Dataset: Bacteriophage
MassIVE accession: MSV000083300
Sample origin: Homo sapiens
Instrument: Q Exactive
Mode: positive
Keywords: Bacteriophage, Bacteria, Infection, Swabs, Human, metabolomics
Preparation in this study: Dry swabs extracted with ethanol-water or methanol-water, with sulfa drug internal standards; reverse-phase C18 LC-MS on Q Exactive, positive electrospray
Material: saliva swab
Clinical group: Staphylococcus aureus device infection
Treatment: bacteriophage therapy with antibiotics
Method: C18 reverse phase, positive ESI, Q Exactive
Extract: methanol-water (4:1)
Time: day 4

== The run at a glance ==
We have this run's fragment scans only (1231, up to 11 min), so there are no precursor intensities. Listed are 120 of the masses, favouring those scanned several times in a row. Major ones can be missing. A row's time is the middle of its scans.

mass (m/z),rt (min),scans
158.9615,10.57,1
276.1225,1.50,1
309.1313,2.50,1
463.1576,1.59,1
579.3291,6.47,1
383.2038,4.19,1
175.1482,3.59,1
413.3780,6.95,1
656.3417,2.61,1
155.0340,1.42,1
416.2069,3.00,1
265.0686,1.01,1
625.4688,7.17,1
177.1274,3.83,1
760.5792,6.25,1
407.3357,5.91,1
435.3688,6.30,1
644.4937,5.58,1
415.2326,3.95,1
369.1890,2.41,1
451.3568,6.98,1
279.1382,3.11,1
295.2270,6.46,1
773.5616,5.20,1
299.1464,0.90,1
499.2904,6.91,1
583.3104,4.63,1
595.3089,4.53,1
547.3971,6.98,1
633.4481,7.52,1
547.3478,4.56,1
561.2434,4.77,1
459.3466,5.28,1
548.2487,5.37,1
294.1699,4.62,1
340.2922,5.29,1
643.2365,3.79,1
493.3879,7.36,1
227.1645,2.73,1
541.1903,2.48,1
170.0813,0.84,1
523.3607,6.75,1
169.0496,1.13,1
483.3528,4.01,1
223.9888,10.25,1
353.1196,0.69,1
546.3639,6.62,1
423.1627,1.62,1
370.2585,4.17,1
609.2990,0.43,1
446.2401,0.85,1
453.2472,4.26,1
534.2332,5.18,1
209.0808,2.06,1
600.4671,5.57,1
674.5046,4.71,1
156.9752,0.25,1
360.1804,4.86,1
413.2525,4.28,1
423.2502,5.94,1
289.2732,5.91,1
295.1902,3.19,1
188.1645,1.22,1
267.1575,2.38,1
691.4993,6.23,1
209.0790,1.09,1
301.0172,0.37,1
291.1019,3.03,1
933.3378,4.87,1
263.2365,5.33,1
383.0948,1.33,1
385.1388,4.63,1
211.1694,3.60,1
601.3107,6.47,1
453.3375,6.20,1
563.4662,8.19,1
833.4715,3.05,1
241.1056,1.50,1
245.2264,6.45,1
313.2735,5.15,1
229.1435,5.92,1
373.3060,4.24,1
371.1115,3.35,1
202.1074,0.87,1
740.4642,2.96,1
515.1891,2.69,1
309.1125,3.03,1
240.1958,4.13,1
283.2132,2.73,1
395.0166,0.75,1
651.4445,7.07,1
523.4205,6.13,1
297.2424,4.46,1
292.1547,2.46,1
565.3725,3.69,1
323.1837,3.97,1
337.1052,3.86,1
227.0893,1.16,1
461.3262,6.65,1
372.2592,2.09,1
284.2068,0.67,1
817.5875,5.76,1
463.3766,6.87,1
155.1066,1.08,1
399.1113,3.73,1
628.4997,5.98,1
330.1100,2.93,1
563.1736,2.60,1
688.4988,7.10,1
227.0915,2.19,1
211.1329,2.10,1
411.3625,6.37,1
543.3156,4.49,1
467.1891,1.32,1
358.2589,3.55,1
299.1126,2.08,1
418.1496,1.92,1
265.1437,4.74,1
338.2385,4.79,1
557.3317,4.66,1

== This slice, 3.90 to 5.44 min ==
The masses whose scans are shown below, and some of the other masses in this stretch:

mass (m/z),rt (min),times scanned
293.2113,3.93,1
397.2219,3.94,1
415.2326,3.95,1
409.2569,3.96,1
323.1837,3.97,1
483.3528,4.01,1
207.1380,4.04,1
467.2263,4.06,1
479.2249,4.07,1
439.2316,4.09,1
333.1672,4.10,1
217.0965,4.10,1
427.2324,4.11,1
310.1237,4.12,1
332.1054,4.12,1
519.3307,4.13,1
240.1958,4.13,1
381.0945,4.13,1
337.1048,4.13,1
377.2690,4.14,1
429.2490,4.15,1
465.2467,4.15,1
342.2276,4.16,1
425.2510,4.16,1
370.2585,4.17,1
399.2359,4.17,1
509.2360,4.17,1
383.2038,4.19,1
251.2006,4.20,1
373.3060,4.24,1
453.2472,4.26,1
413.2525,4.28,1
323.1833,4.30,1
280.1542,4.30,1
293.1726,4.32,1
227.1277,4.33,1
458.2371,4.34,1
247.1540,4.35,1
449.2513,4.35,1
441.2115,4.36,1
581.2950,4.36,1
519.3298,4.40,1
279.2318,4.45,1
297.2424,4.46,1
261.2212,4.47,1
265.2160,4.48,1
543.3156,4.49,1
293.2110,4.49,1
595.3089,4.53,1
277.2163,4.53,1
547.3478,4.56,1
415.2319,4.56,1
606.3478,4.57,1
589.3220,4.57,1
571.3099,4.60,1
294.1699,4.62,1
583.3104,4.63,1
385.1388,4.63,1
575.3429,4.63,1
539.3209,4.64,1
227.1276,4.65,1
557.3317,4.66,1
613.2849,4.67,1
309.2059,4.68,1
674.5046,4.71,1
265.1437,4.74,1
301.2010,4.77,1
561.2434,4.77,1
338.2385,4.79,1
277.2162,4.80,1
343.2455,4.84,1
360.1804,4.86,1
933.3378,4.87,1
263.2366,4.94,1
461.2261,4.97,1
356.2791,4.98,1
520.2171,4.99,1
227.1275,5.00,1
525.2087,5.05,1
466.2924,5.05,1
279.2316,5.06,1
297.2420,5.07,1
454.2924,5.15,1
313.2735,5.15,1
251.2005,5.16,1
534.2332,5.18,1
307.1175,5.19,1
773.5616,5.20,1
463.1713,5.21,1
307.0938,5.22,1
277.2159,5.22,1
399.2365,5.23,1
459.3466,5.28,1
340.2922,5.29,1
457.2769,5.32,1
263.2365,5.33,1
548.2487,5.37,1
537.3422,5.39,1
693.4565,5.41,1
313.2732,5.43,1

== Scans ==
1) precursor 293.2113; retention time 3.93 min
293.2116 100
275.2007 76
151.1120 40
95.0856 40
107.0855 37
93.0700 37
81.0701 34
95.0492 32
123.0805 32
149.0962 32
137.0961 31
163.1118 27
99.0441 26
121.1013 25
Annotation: Composition C18H29O3+; not identified further. (p = 1.00). Likely class: Fatty Acyls.
Assigned peaks:
  81.0701 = C6H9+
  93.0700 = C7H9+
  95.0492 = C6H7O+ (C12H22O2 lost)
  95.0856 = C7H11+ (C11H18O3 lost)
  99.0441 = C5H7O2+ (C13H22O lost)
  107.0855 = C8H11+ (C10H18O3 lost)
  121.1013 = C9H13+ (C9H16O3 lost)
  123.0805 = C8H11O+ (C10H18O2 lost)
  137.0961 = C9H13O+ (C9H16O2 lost)
  149.0962 = C10H13O+ (C8H16O2 lost)
  151.1120 = C10H15O+ (C8H14O2 lost)
  163.1118 = C11H15O+ (C7H14O2 lost)
  275.2007 = C18H27O2+ (H2O lost)
  293.2116 = precursor

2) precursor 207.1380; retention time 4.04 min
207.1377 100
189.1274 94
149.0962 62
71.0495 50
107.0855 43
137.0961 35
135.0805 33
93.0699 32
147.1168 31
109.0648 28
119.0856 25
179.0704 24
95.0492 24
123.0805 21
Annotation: C13H19O2+; most likely C13H18O2 as [M+H]+. No structure assigned. (p = 0.72).
Assigned peaks:
  71.0495 = C4H7O+ (C9H12O lost)
  93.0699 = C7H9+ (C6H10O2 lost)
  95.0492 = C6H7O+ (C7H12O lost)
  107.0855 = C8H11+ (C5H8O2 lost)
  109.0648 = C7H9O+ (C6H10O lost)
  119.0856 = C9H11+ (C4H8O2 lost)
  123.0805 = C8H11O+ (C5H8O lost)
  135.0805 = C9H11O+ (C4H8O lost)
  137.0961 = C9H13O+ (C4H6O lost)
  147.1168 = C11H15+ (C2H4O2 lost)
  149.0962 = C10H13O+ (C3H6O lost)
  189.1274 = C13H17O+ (H2O lost)
  207.1377 = precursor

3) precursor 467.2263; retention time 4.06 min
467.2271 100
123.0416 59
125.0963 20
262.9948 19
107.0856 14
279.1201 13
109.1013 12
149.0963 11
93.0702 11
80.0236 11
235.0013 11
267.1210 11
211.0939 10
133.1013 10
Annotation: Small ions: 149.0963 C10H13O+, 133.1013 C10H13+, 125.0963 C8H13O+, 109.1013 C8H13+, 107.0856 C8H11+, 93.0702 C7H9+.

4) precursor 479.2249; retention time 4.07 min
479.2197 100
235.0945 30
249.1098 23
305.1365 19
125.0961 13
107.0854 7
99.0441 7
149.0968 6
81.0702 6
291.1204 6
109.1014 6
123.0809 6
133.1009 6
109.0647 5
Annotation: Small ions: 149.0968 C10H13O+, 133.1009 C10H13+, 125.0961 C8H13O+, 123.0809 C8H11O+, 109.1014 C8H13+, 109.0647 C7H9O+, 107.0854 C8H11+, 99.0441 C5H7O2+, 81.0702 C6H9+.

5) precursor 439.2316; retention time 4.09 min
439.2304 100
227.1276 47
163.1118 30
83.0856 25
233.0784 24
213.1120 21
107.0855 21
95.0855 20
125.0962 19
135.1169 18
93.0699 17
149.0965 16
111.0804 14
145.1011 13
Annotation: Small ions: 163.1118 C11H15O+, 149.0965 C10H13O+, 145.1011 C11H13+, 135.1169 C10H15+, 125.0962 C8H13O+, 111.0804 C7H11O+, 107.0855 C8H11+, 95.0855 C7H11+, 93.0699 C7H9+, 83.0856 C6H11+.

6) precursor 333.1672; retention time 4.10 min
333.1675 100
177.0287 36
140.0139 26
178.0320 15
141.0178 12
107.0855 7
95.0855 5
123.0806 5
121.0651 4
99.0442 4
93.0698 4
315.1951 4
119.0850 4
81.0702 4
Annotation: Best ion formula, uncertain: C17H26NaO5+. This scan alone may not settle the call.

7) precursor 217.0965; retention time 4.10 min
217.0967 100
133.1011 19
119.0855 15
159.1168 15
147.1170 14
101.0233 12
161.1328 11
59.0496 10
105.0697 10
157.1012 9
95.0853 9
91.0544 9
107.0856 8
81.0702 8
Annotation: Small ions: 133.1011 C10H13+, 119.0855 C9H11+, 107.0856 C8H11+, 105.0697 C8H9+, 95.0853 C7H11+, 91.0544 C7H7+, 81.0702 C6H9+, 59.0496 C3H7O+. Commonly read as 91.0544 (benzyl or tropylium), though other structures fit.

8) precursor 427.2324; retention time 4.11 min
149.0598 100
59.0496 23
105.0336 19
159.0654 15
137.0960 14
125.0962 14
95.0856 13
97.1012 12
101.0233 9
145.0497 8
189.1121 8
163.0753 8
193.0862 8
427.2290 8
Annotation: Precursor ion composition C22H35O8+; no structure assigned.
Assigned peaks:
  59.0496 = C3H7O+
  95.0856 = C7H11+
  97.1012 = C7H13+
  101.0233 = C4H5O3+
  105.0336 = C7H5O+
  125.0962 = C8H13O+
  137.0960 = C9H13O+
  145.0497 = C6H9O4+
  149.0598 = C9H9O2+
  159.0654 = C7H11O4+
  163.0753 = C10H11O2+
  189.1121 = C9H17O4+
  193.0862 = C11H13O3+
  427.2290 = precursor

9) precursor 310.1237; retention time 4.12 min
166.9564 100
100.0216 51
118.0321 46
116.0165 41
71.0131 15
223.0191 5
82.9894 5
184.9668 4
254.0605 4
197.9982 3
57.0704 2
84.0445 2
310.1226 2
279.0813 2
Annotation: Best ion formula, uncertain: C12H25NO4PS+. (p = 0.67).
Candidates for C12H24NO4PS [M+H]+, with the chance of each:
  CCCCOP(=O)(OCCCC)SC=CC(=O)NC (in silico), p=13%
  none of these, p=87%
Assigned peaks:
  82.9894 = H4O3P+
  100.0216 = C4H6NS+
  116.0165 = C4H6NOS+ (C8H19O3P lost)
  118.0321 = C4H8NOS+ (C8H17O3P lost)
  166.9564 = C3H4O4PS+ (C9H21N lost)
  223.0191 = C7H12O4PS+ (C5H13N lost)
  254.0605 = C8H17NO4PS+ (C4H8 lost)
  310.1226 = precursor

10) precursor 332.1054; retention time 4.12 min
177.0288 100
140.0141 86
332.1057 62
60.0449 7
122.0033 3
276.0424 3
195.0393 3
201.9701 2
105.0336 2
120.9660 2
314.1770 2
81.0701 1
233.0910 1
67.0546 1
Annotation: Best ion formula, uncertain: C12H24NNaO4PS+. (p = 0.52).
Assigned peaks:
  60.0449 = C2H6NO+
  177.0288 = C4H11NaO4P+ (C8H13NS lost)
  332.1057 = precursor

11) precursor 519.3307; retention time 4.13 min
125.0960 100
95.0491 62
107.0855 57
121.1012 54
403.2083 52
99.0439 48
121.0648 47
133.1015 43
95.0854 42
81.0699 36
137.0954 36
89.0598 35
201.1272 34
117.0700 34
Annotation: Best ion formula, uncertain: C30H47O7+. This scan alone may not settle the call. (p = 0.70).
Candidates for C30H46O7 [M+H]+, with the chance of each:
  Cucurbitacin F, CC(C)(O)C=CC(=O)C(C)(O)C1C(O)CC2(C)C3CC=C4C(CC(O)C(O)C4(C)C)C3(C)C(=O)CC12C, p=16%
  none of these, p=84%
Assigned peaks:
  81.0699 = C6H9+
  95.0491 = C6H7O+
  95.0854 = C7H11+
  99.0439 = C5H7O2+
  107.0855 = C8H11+
  117.0700 = C9H9+
  121.0648 = C8H9O+
  121.1012 = C9H13+
  125.0960 = C8H13O+
  133.1015 = C10H13+
  137.0954 = C9H13O+
  201.1272 = C14H17O+

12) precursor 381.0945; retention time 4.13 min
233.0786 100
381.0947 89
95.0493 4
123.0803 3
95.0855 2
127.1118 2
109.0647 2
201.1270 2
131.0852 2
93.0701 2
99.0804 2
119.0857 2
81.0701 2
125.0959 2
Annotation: Best ion formula, uncertain: C19H18NaO7+. This scan alone may not settle the call. (p = 0.73).
Assigned peaks:
  95.0493 = C6H7O+
  233.0786 = C11H14NaO4+ (C8H4O3 lost)
  381.0947 = precursor

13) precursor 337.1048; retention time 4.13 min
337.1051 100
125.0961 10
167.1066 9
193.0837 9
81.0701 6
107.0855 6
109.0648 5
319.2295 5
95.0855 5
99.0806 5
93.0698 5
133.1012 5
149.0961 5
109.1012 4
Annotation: Best ion formula, uncertain: C18H18NaO5+. This ion alone may not settle the call. (p = 0.74).
Assigned peaks:
  81.0701 = C6H9+
  93.0698 = C7H9+
  95.0855 = C7H11+
  99.0806 = C6H11O+
  107.0855 = C8H11+
  109.0648 = C7H9O+
  109.1012 = C8H13+
  125.0961 = C8H13O+
  133.1012 = C10H13+
  149.0961 = C10H13O+ (C8H5NaO4 lost)
  167.1066 = C10H15O2+ (C8H3NaO3 lost)
  337.1051 = precursor

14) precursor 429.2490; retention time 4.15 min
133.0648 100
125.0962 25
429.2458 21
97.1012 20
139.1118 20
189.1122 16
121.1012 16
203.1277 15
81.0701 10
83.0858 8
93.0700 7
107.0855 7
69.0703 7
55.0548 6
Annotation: Composition C22H37O8+; not identified further. This scan alone may not settle the call. (p = 0.96).
Assigned peaks:
  55.0548 = C4H7+
  69.0703 = C5H9+
  81.0701 = C6H9+
  83.0858 = C6H11+
  93.0700 = C7H9+
  97.1012 = C7H13+
  107.0855 = C8H11+
  121.1012 = C9H13+
  125.0962 = C8H13O+
  133.0648 = C9H9O+
  139.1118 = C9H15O+
  189.1122 = C9H17O4+
  203.1277 = C10H19O4+
  429.2458 = precursor

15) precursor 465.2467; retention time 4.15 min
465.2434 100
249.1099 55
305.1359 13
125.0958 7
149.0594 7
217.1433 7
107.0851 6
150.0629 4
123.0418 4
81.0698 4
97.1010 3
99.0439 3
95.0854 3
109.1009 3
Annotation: C23H38NaO8+; most likely C23H38O8 as [M+Na]+. No structure assigned. (p = 0.83).
Assigned peaks:
  81.0698 = C6H9+
  95.0854 = C7H11+
  97.1010 = C7H13+
  99.0439 = C5H7O2+
  107.0851 = C8H11+
  109.1009 = C8H13+
  123.0418 = C5H8NaO2+
  125.0958 = C8H13O+
  149.0594 = C9H9O2+
  217.1433 = C11H21O4+
  249.1099 = C12H18NaO4+
  305.1359 = C15H22NaO5+ (C8H16O3 lost)
  465.2434 = precursor

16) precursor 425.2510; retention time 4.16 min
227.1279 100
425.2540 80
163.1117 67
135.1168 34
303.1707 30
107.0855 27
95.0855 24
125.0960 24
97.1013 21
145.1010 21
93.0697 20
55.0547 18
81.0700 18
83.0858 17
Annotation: C23H37O7+; most likely C23H36O7 as [M+H]+. No structure assigned. (p = 0.75).
Assigned peaks:
  55.0547 = C4H7+
  81.0700 = C6H9+
  83.0858 = C6H11+
  93.0697 = C7H9+
  95.0855 = C7H11+
  97.1013 = C7H13+
  107.0855 = C8H11+
  125.0960 = C8H13O+
  135.1168 = C10H15+
  145.1010 = C11H13+
  163.1117 = C11H15O+
  227.1279 = C12H19O4+ (C11H18O3 lost)
  425.2540 = precursor

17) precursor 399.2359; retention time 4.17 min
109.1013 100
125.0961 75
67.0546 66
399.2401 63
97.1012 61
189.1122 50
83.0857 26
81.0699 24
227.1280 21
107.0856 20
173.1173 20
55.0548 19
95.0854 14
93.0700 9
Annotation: C21H35O7+; most likely C21H34O7 as [M+H]+. No structure assigned. (p = 0.72).
Assigned peaks:
  55.0548 = C4H7+
  67.0546 = C5H7+
  81.0699 = C6H9+
  83.0857 = C6H11+
  93.0700 = C7H9+
  95.0854 = C7H11+
  97.1012 = C7H13+
  107.0856 = C8H11+
  109.1013 = C8H13+
  125.0961 = C8H13O+
  173.1173 = C9H17O3+
  189.1122 = C9H17O4+
  227.1280 = C12H19O4+ (C9H16O3 lost)
  399.2401 = precursor

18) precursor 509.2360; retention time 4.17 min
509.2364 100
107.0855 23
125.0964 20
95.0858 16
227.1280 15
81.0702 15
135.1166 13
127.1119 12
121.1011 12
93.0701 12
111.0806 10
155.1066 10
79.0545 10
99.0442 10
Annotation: Formula candidates: C26H37O10+, score 0.21. Small ions: 155.1066 C9H15O2+, 135.1166 C10H15+, 127.1119 C8H15O+, 125.0964 C8H13O+, 121.1011 C9H13+, 111.0806 C7H11O+, 107.0855 C8H11+, 99.0442 C5H7O2+, 95.0858 C7H11+, 93.0701 C7H9+, 81.0702 C6H9+, 79.0545 C6H7+.

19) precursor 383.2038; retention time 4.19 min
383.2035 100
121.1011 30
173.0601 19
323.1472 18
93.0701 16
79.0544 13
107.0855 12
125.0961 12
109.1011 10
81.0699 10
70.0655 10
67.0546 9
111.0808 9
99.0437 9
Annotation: Small ions: 125.0961 C8H13O+, 121.1011 C9H13+, 111.0808 C7H11O+, 109.1011 C8H13+, 107.0855 C8H11+, 93.0701 C7H9+, 81.0699 C6H9+, 79.0544 C6H7+, 70.0655 C4H8N+, 67.0546 C5H7+. Commonly read as 70.0655 (proline immonium), though other structures fit.

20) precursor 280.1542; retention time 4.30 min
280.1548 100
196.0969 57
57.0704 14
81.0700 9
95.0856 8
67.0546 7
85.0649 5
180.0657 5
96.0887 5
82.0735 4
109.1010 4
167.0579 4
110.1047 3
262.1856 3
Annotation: Best ion formula, uncertain: C15H22NO4+. (p = 0.78).
Assigned peaks:
  57.0704 = C4H9+
  67.0546 = C5H7+
  81.0700 = C6H9+ (C9H13NO4 lost)
  85.0649 = C5H9O+ (C10H13NO3 lost)
  95.0856 = C7H11+ (C8H11NO4 lost)
  109.1010 = C8H13+ (C7H9NO4 lost)
  180.0657 = C9H10NO3+ (C6H12O lost)
  196.0969 = C10H14NO3+ (C5H8O lost)
  280.1548 = precursor

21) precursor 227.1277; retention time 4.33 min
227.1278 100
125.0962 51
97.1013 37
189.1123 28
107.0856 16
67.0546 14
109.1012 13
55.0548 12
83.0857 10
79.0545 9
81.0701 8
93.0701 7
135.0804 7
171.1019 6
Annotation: Composition C12H19O4+; not identified further. (p = 1.00).
Assigned peaks:
  55.0548 = C4H7+ (C8H12O4 lost)
  67.0546 = C5H7+ (C7H12O4 lost)
  79.0545 = C6H7+ (C6H12O4 lost)
  81.0701 = C6H9+ (C6H10O4 lost)
  83.0857 = C6H11+ (C6H8O4 lost)
  93.0701 = C7H9+ (C5H10O4 lost)
  97.1013 = C7H13+ (C5H6O4 lost)
  107.0856 = C8H11+ (C4H8O4 lost)
  109.1012 = C8H13+ (C4H6O4 lost)
  125.0962 = C8H13O+ (C4H6O3 lost)
  135.0804 = C9H11O+ (C3H8O3 lost)
  171.1019 = C9H15O3+ (C3H4O lost)
  189.1123 = C9H17O4+ (C3H2 lost)
  227.1278 = precursor

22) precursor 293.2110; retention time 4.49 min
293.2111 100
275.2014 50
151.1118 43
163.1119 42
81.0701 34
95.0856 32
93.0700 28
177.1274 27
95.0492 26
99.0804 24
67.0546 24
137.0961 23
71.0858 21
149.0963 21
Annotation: Composition C18H29O3+; not identified further. (p = 1.00).
Assigned peaks:
  67.0546 = C5H7+
  71.0858 = C5H11+
  81.0701 = C6H9+
  93.0700 = C7H9+
  95.0492 = C6H7O+ (C12H22O2 lost)
  95.0856 = C7H11+ (C11H18O3 lost)
  99.0804 = C6H11O+ (C12H18O2 lost)
  137.0961 = C9H13O+ (C9H16O2 lost)
  149.0963 = C10H13O+ (C8H16O2 lost)
  151.1118 = C10H15O+ (C8H14O2 lost)
  163.1119 = C11H15O+ (C7H14O2 lost)
  177.1274 = C12H17O+ (C6H12O2 lost)
  275.2014 = C18H27O2+ (H2O lost)
  293.2111 = precursor

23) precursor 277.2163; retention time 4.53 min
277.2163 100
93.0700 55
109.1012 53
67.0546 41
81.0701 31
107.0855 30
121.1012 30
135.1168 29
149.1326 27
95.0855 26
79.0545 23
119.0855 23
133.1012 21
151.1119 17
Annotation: Composition C18H29O2+; not identified further. (p = 1.00). Likely class: Fatty Acyls.
Assigned peaks:
  67.0546 = C5H7+
  79.0545 = C6H7+ (C12H22O2 lost)
  81.0701 = C6H9+ (C12H20O2 lost)
  93.0700 = C7H9+ (C11H20O2 lost)
  95.0855 = C7H11+ (C11H18O2 lost)
  107.0855 = C8H11+ (C10H18O2 lost)
  109.1012 = C8H13+ (C10H16O2 lost)
  119.0855 = C9H11+ (C9H18O2 lost)
  121.1012 = C9H13+ (C9H16O2 lost)
  133.1012 = C10H13+ (C8H16O2 lost)
  135.1168 = C10H15+ (C8H14O2 lost)
  149.1326 = C11H17+ (C7H12O2 lost)
  151.1119 = C10H15O+ (C8H14O lost)
  277.2163 = precursor

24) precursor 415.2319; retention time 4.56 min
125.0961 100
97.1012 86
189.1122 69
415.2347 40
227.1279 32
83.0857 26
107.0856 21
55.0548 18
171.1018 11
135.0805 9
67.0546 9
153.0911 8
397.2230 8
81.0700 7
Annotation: Composition C21H35O8+; not identified further. (p = 0.94).
Assigned peaks:
  55.0548 = C4H7+
  67.0546 = C5H7+
  81.0700 = C6H9+
  83.0857 = C6H11+
  97.1012 = C7H13+
  107.0856 = C8H11+
  125.0961 = C8H13O+
  135.0805 = C9H11O+
  153.0911 = C9H13O2+
  171.1018 = C9H15O3+
  189.1122 = C9H17O4+
  227.1279 = C12H19O4+ (C9H16O4 lost)
  397.2230 = C21H33O7+ (H2O lost)
  415.2347 = precursor

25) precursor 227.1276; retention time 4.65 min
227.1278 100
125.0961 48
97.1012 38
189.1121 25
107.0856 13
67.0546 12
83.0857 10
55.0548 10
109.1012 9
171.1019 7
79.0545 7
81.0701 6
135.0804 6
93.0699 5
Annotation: Composition C12H19O4+; not identified further. (p = 1.00).
Assigned peaks:
  55.0548 = C4H7+ (C8H12O4 lost)
  67.0546 = C5H7+ (C7H12O4 lost)
  79.0545 = C6H7+ (C6H12O4 lost)
  81.0701 = C6H9+ (C6H10O4 lost)
  83.0857 = C6H11+ (C6H8O4 lost)
  93.0699 = C7H9+ (C5H10O4 lost)
  97.1012 = C7H13+ (C5H6O4 lost)
  107.0856 = C8H11+ (C4H8O4 lost)
  109.1012 = C8H13+ (C4H6O4 lost)
  125.0961 = C8H13O+ (C4H6O3 lost)
  135.0804 = C9H11O+ (C3H8O3 lost)
  171.1019 = C9H15O3+ (C3H4O lost)
  189.1121 = C9H17O4+ (C3H2 lost)
  227.1278 = precursor

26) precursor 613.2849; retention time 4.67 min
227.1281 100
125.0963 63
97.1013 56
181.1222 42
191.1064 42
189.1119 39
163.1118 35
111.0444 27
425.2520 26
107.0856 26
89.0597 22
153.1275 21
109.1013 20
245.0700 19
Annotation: Best ion formula, uncertain: C30H45O13+. (p = 0.57).
Assigned peaks:
  89.0597 = C4H9O2+
  97.1013 = C7H13+
  107.0856 = C8H11+
  109.1013 = C8H13+
  111.0444 = C6H7O2+
  125.0963 = C8H13O+
  153.1275 = C10H17O+
  163.1118 = C11H15O+
  181.1222 = C11H17O2+
  189.1119 = C9H17O4+
  191.1064 = C12H15O2+
  227.1281 = C12H19O4+
  425.2520 = C23H37O7+ (C7H8O6 lost)

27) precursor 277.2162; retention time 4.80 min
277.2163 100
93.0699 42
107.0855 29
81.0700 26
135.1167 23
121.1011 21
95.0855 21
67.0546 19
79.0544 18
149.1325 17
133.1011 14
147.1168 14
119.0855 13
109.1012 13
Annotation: Composition C18H29O2+; not identified further. (p = 1.00).
Assigned peaks:
  67.0546 = C5H7+
  79.0544 = C6H7+ (C12H22O2 lost)
  81.0700 = C6H9+ (C12H20O2 lost)
  93.0699 = C7H9+ (C11H20O2 lost)
  95.0855 = C7H11+ (C11H18O2 lost)
  107.0855 = C8H11+ (C10H18O2 lost)
  109.1012 = C8H13+ (C10H16O2 lost)
  119.0855 = C9H11+ (C9H18O2 lost)
  121.1011 = C9H13+ (C9H16O2 lost)
  133.1011 = C10H13+ (C8H16O2 lost)
  135.1167 = C10H15+ (C8H14O2 lost)
  147.1168 = C11H15+ (C7H14O2 lost)
  149.1325 = C11H17+ (C7H12O2 lost)
  277.2163 = precursor

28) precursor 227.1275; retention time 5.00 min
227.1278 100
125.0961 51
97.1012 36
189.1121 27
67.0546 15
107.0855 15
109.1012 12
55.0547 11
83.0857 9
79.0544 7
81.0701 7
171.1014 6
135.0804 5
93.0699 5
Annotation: Composition C12H19O4+; not identified further. (p = 1.00).
Assigned peaks:
  55.0547 = C4H7+ (C8H12O4 lost)
  67.0546 = C5H7+ (C7H12O4 lost)
  79.0544 = C6H7+ (C6H12O4 lost)
  81.0701 = C6H9+ (C6H10O4 lost)
  83.0857 = C6H11+ (C6H8O4 lost)
  93.0699 = C7H9+ (C5H10O4 lost)
  97.1012 = C7H13+ (C5H6O4 lost)
  107.0855 = C8H11+ (C4H8O4 lost)
  109.1012 = C8H13+ (C4H6O4 lost)
  125.0961 = C8H13O+ (C4H6O3 lost)
  135.0804 = C9H11O+ (C3H8O3 lost)
  171.1014 = C9H15O3+ (C3H4O lost)
  189.1121 = C9H17O4+ (C3H2 lost)
  227.1278 = precursor

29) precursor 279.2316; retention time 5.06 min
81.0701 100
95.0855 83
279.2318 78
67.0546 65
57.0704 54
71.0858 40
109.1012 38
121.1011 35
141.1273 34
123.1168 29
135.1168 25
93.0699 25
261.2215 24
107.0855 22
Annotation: Composition C18H31O2+; not identified further. (p = 1.00). Likely class: Fatty Acyls.
Assigned peaks:
  57.0704 = C4H9+
  67.0546 = C5H7+
  71.0858 = C5H11+
  81.0701 = C6H9+ (C12H22O2 lost)
  93.0699 = C7H9+ (C11H22O2 lost)
  95.0855 = C7H11+ (C11H20O2 lost)
  107.0855 = C8H11+ (C10H20O2 lost)
  109.1012 = C8H13+ (C10H18O2 lost)
  121.1011 = C9H13+ (C9H18O2 lost)
  123.1168 = C9H15+ (C9H16O2 lost)
  135.1168 = C10H15+ (C8H16O2 lost)
  141.1273 = C9H17O+ (C9H14O lost)
  261.2215 = C18H29O+ (H2O lost)
  279.2318 = precursor

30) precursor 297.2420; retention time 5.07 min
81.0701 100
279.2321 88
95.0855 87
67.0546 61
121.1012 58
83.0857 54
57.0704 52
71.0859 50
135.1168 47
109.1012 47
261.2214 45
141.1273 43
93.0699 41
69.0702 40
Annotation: Composition C18H33O3+; not identified further. (p = 1.00).
Assigned peaks:
  57.0704 = C4H9+
  67.0546 = C5H7+
  69.0702 = C5H9+
  71.0859 = C5H11+
  81.0701 = C6H9+
  83.0857 = C6H11+
  93.0699 = C7H9+
  95.0855 = C7H11+
  109.1012 = C8H13+ (C10H20O3 lost)
  121.1012 = C9H13+ (C9H20O3 lost)
  135.1168 = C10H15+ (C8H18O3 lost)
  141.1273 = C9H17O+ (C9H16O2 lost)
  261.2214 = C18H29O+ (2 H2O lost)
  279.2321 = C18H31O2+ (H2O lost)

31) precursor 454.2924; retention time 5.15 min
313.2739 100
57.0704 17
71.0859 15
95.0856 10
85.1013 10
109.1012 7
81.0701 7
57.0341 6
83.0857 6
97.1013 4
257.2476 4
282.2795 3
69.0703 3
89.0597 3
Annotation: [M+H]+ of LPE 16:0, C21H44NO7P (rule-based lipid annotation).
Assigned peaks:
  57.0341 = C3H5O+
  57.0704 = C4H9+
  71.0859 = C5H11+
  81.0701 = C6H9+
  83.0857 = C6H11+
  85.1013 = C6H13+
  95.0856 = C7H11+
  97.1013 = C7H13+
  109.1012 = C8H13+
  257.2476 = C16H33O2+ (C5H12NO5P lost)
  313.2739 = C19H37O3+ (C2H8NO4P lost)

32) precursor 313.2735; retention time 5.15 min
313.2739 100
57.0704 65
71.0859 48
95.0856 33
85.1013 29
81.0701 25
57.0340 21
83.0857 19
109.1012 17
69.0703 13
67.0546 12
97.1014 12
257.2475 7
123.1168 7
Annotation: Composition C19H37O3+; not identified further. (p = 1.00). Likely class: Glycerolipids. Possibly formed in the source.
Assigned peaks:
  57.0340 = C3H5O+
  57.0704 = C4H9+
  67.0546 = C5H7+
  69.0703 = C5H9+
  71.0859 = C5H11+
  81.0701 = C6H9+
  83.0857 = C6H11+
  85.1013 = C6H13+
  95.0856 = C7H11+
  97.1014 = C7H13+
  109.1012 = C8H13+
  123.1168 = C9H15+ (C10H22O3 lost)
  257.2475 = C16H33O2+ (C3H4O lost)
  313.2739 = precursor

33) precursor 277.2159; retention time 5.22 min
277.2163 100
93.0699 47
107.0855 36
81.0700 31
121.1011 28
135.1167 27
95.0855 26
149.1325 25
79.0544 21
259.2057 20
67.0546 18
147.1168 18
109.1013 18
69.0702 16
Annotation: Composition C18H29O2+; not identified further. (p = 1.00).
Assigned peaks:
  67.0546 = C5H7+
  69.0702 = C5H9+
  79.0544 = C6H7+ (C12H22O2 lost)
  81.0700 = C6H9+ (C12H20O2 lost)
  93.0699 = C7H9+ (C11H20O2 lost)
  95.0855 = C7H11+ (C11H18O2 lost)
  107.0855 = C8H11+ (C10H18O2 lost)
  109.1013 = C8H13+ (C10H16O2 lost)
  121.1011 = C9H13+ (C9H16O2 lost)
  135.1167 = C10H15+ (C8H14O2 lost)
  147.1168 = C11H15+ (C7H14O2 lost)
  149.1325 = C11H17+ (C7H12O2 lost)
  259.2057 = C18H27O+ (H2O lost)
  277.2163 = precursor

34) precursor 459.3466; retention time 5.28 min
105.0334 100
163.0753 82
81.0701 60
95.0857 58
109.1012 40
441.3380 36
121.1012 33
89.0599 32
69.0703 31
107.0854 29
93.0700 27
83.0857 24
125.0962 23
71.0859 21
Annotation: C29H47O4+; most likely C29H46O4 as [M+H]+. No structure assigned. (p = 0.79).
Assigned peaks:
  69.0703 = C5H9+
  71.0859 = C5H11+
  81.0701 = C6H9+
  83.0857 = C6H11+
  93.0700 = C7H9+
  95.0857 = C7H11+
  105.0334 = C7H5O+
  107.0854 = C8H11+
  109.1012 = C8H13+
  121.1012 = C9H13+
  125.0962 = C8H13O+
  163.0753 = C10H11O2+
  441.3380 = C29H45O3+ (H2O lost)

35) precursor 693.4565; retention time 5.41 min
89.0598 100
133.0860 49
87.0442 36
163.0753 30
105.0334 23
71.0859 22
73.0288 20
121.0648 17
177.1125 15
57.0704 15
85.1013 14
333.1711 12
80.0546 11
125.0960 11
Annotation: Formula candidates: C39H65O10+, score 0.73. The first would be C39H64O10 as [M+H]+. Under C39H65O10+: fragment formulas: 333.1711 C19H25O5+, 163.0753 C10H11O2+, 125.0960 C8H13O+, 121.0648 C8H9O+, 105.0334 C7H5O+, 87.0442 C4H7O2+, 85.1013 C6H13+, 73.0288 C3H5O2+, 71.0859 C5H11+, 57.0704 C4H9+.

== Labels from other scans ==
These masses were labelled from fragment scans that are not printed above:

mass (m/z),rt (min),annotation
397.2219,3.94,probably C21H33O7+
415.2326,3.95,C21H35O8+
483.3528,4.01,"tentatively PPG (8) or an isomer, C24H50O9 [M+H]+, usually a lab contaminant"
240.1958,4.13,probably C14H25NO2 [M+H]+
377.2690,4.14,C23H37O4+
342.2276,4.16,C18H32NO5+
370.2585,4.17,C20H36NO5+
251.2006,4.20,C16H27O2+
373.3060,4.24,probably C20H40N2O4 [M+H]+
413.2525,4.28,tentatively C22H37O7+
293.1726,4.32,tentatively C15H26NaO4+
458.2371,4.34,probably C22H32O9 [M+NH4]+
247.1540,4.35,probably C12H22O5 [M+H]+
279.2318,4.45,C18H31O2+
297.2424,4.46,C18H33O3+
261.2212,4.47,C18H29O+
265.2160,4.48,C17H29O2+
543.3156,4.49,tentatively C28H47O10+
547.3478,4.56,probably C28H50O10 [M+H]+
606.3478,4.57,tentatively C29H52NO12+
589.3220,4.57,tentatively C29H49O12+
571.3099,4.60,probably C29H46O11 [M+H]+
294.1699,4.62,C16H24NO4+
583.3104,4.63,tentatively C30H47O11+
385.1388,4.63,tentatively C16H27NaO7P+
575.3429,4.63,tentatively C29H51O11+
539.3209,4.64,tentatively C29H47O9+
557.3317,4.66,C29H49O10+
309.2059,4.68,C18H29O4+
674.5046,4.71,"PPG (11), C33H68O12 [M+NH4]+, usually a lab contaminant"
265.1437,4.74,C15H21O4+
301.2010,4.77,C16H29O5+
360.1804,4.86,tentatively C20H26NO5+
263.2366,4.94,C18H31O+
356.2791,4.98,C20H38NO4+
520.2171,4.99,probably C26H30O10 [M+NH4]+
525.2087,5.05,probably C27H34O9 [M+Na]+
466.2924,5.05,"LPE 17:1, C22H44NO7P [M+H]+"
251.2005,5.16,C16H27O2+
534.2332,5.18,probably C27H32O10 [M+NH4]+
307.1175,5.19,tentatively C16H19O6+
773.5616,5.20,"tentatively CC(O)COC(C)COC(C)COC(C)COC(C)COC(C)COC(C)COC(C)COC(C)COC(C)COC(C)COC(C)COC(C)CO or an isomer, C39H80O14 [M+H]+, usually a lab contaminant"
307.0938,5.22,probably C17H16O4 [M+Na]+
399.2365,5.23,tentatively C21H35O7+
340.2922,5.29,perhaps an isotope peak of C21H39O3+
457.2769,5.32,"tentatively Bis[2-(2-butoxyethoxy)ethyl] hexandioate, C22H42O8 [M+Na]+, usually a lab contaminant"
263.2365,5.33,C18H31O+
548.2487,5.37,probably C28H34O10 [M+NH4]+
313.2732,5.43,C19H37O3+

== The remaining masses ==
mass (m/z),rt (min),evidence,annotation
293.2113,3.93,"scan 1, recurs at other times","C18H29O3+ (perhaps background, or a peak's tail)"
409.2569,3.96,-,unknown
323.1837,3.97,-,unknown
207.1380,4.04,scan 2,probably C13H18O2 [M+H]+
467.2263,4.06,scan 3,unknown
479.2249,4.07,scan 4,unknown
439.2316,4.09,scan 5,unknown
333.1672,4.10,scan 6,tentatively C17H26NaO5+
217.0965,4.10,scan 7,unknown
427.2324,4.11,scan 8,C22H35O8+
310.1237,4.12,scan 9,tentatively C12H25NO4PS+
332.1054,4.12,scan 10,tentatively C12H24NNaO4PS+
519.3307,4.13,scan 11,tentatively C30H47O7+
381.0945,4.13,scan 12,tentatively C19H18NaO7+
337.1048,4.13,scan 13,tentatively C18H18NaO5+
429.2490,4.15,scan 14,probably C22H37O8+
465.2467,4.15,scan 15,probably C23H38O8 [M+Na]+
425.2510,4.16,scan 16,probably C23H36O7 [M+H]+
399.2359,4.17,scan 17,probably C21H34O7 [M+H]+
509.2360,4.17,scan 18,unknown
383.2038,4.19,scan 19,unknown
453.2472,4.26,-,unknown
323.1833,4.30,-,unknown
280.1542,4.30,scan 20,tentatively C15H22NO4+
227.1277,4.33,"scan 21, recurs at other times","C12H19O4+ (perhaps background, or a peak's tail)"
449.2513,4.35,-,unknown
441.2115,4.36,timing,probably [M+H]+ of the molecule that gives 458.2371 (C22H32O9)
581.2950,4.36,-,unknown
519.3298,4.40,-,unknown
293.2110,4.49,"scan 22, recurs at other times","C18H29O3+ (perhaps background, or a peak's tail)"
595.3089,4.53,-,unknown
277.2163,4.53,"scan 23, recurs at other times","C18H29O2+ (perhaps background, or a peak's tail)"
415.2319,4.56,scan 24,C21H35O8+
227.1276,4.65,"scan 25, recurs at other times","C12H19O4+ (perhaps background, or a peak's tail)"
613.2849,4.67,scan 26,tentatively C30H45O13+
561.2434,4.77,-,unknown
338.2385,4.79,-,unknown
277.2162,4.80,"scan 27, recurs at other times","C18H29O2+ (perhaps background, or a peak's tail)"
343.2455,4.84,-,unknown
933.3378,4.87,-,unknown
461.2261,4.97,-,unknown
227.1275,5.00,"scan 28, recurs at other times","C12H19O4+ (perhaps background, or a peak's tail)"
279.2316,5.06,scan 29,C18H31O2+
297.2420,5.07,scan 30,C18H33O3+
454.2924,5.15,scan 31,"LPE 16:0, C21H44NO7P [M+H]+"
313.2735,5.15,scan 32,C19H37O3+
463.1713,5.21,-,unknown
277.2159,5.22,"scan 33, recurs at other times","C18H29O2+ (perhaps background, or a peak's tail)"
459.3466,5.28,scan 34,probably C29H46O4 [M+H]+
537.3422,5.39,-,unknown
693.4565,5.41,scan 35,unknown

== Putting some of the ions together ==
- At 4.34 min, 2 masses probably come from one molecule, C22H32O9: 458.2371 [M+NH4]+ and 441.2115 [M+H]+.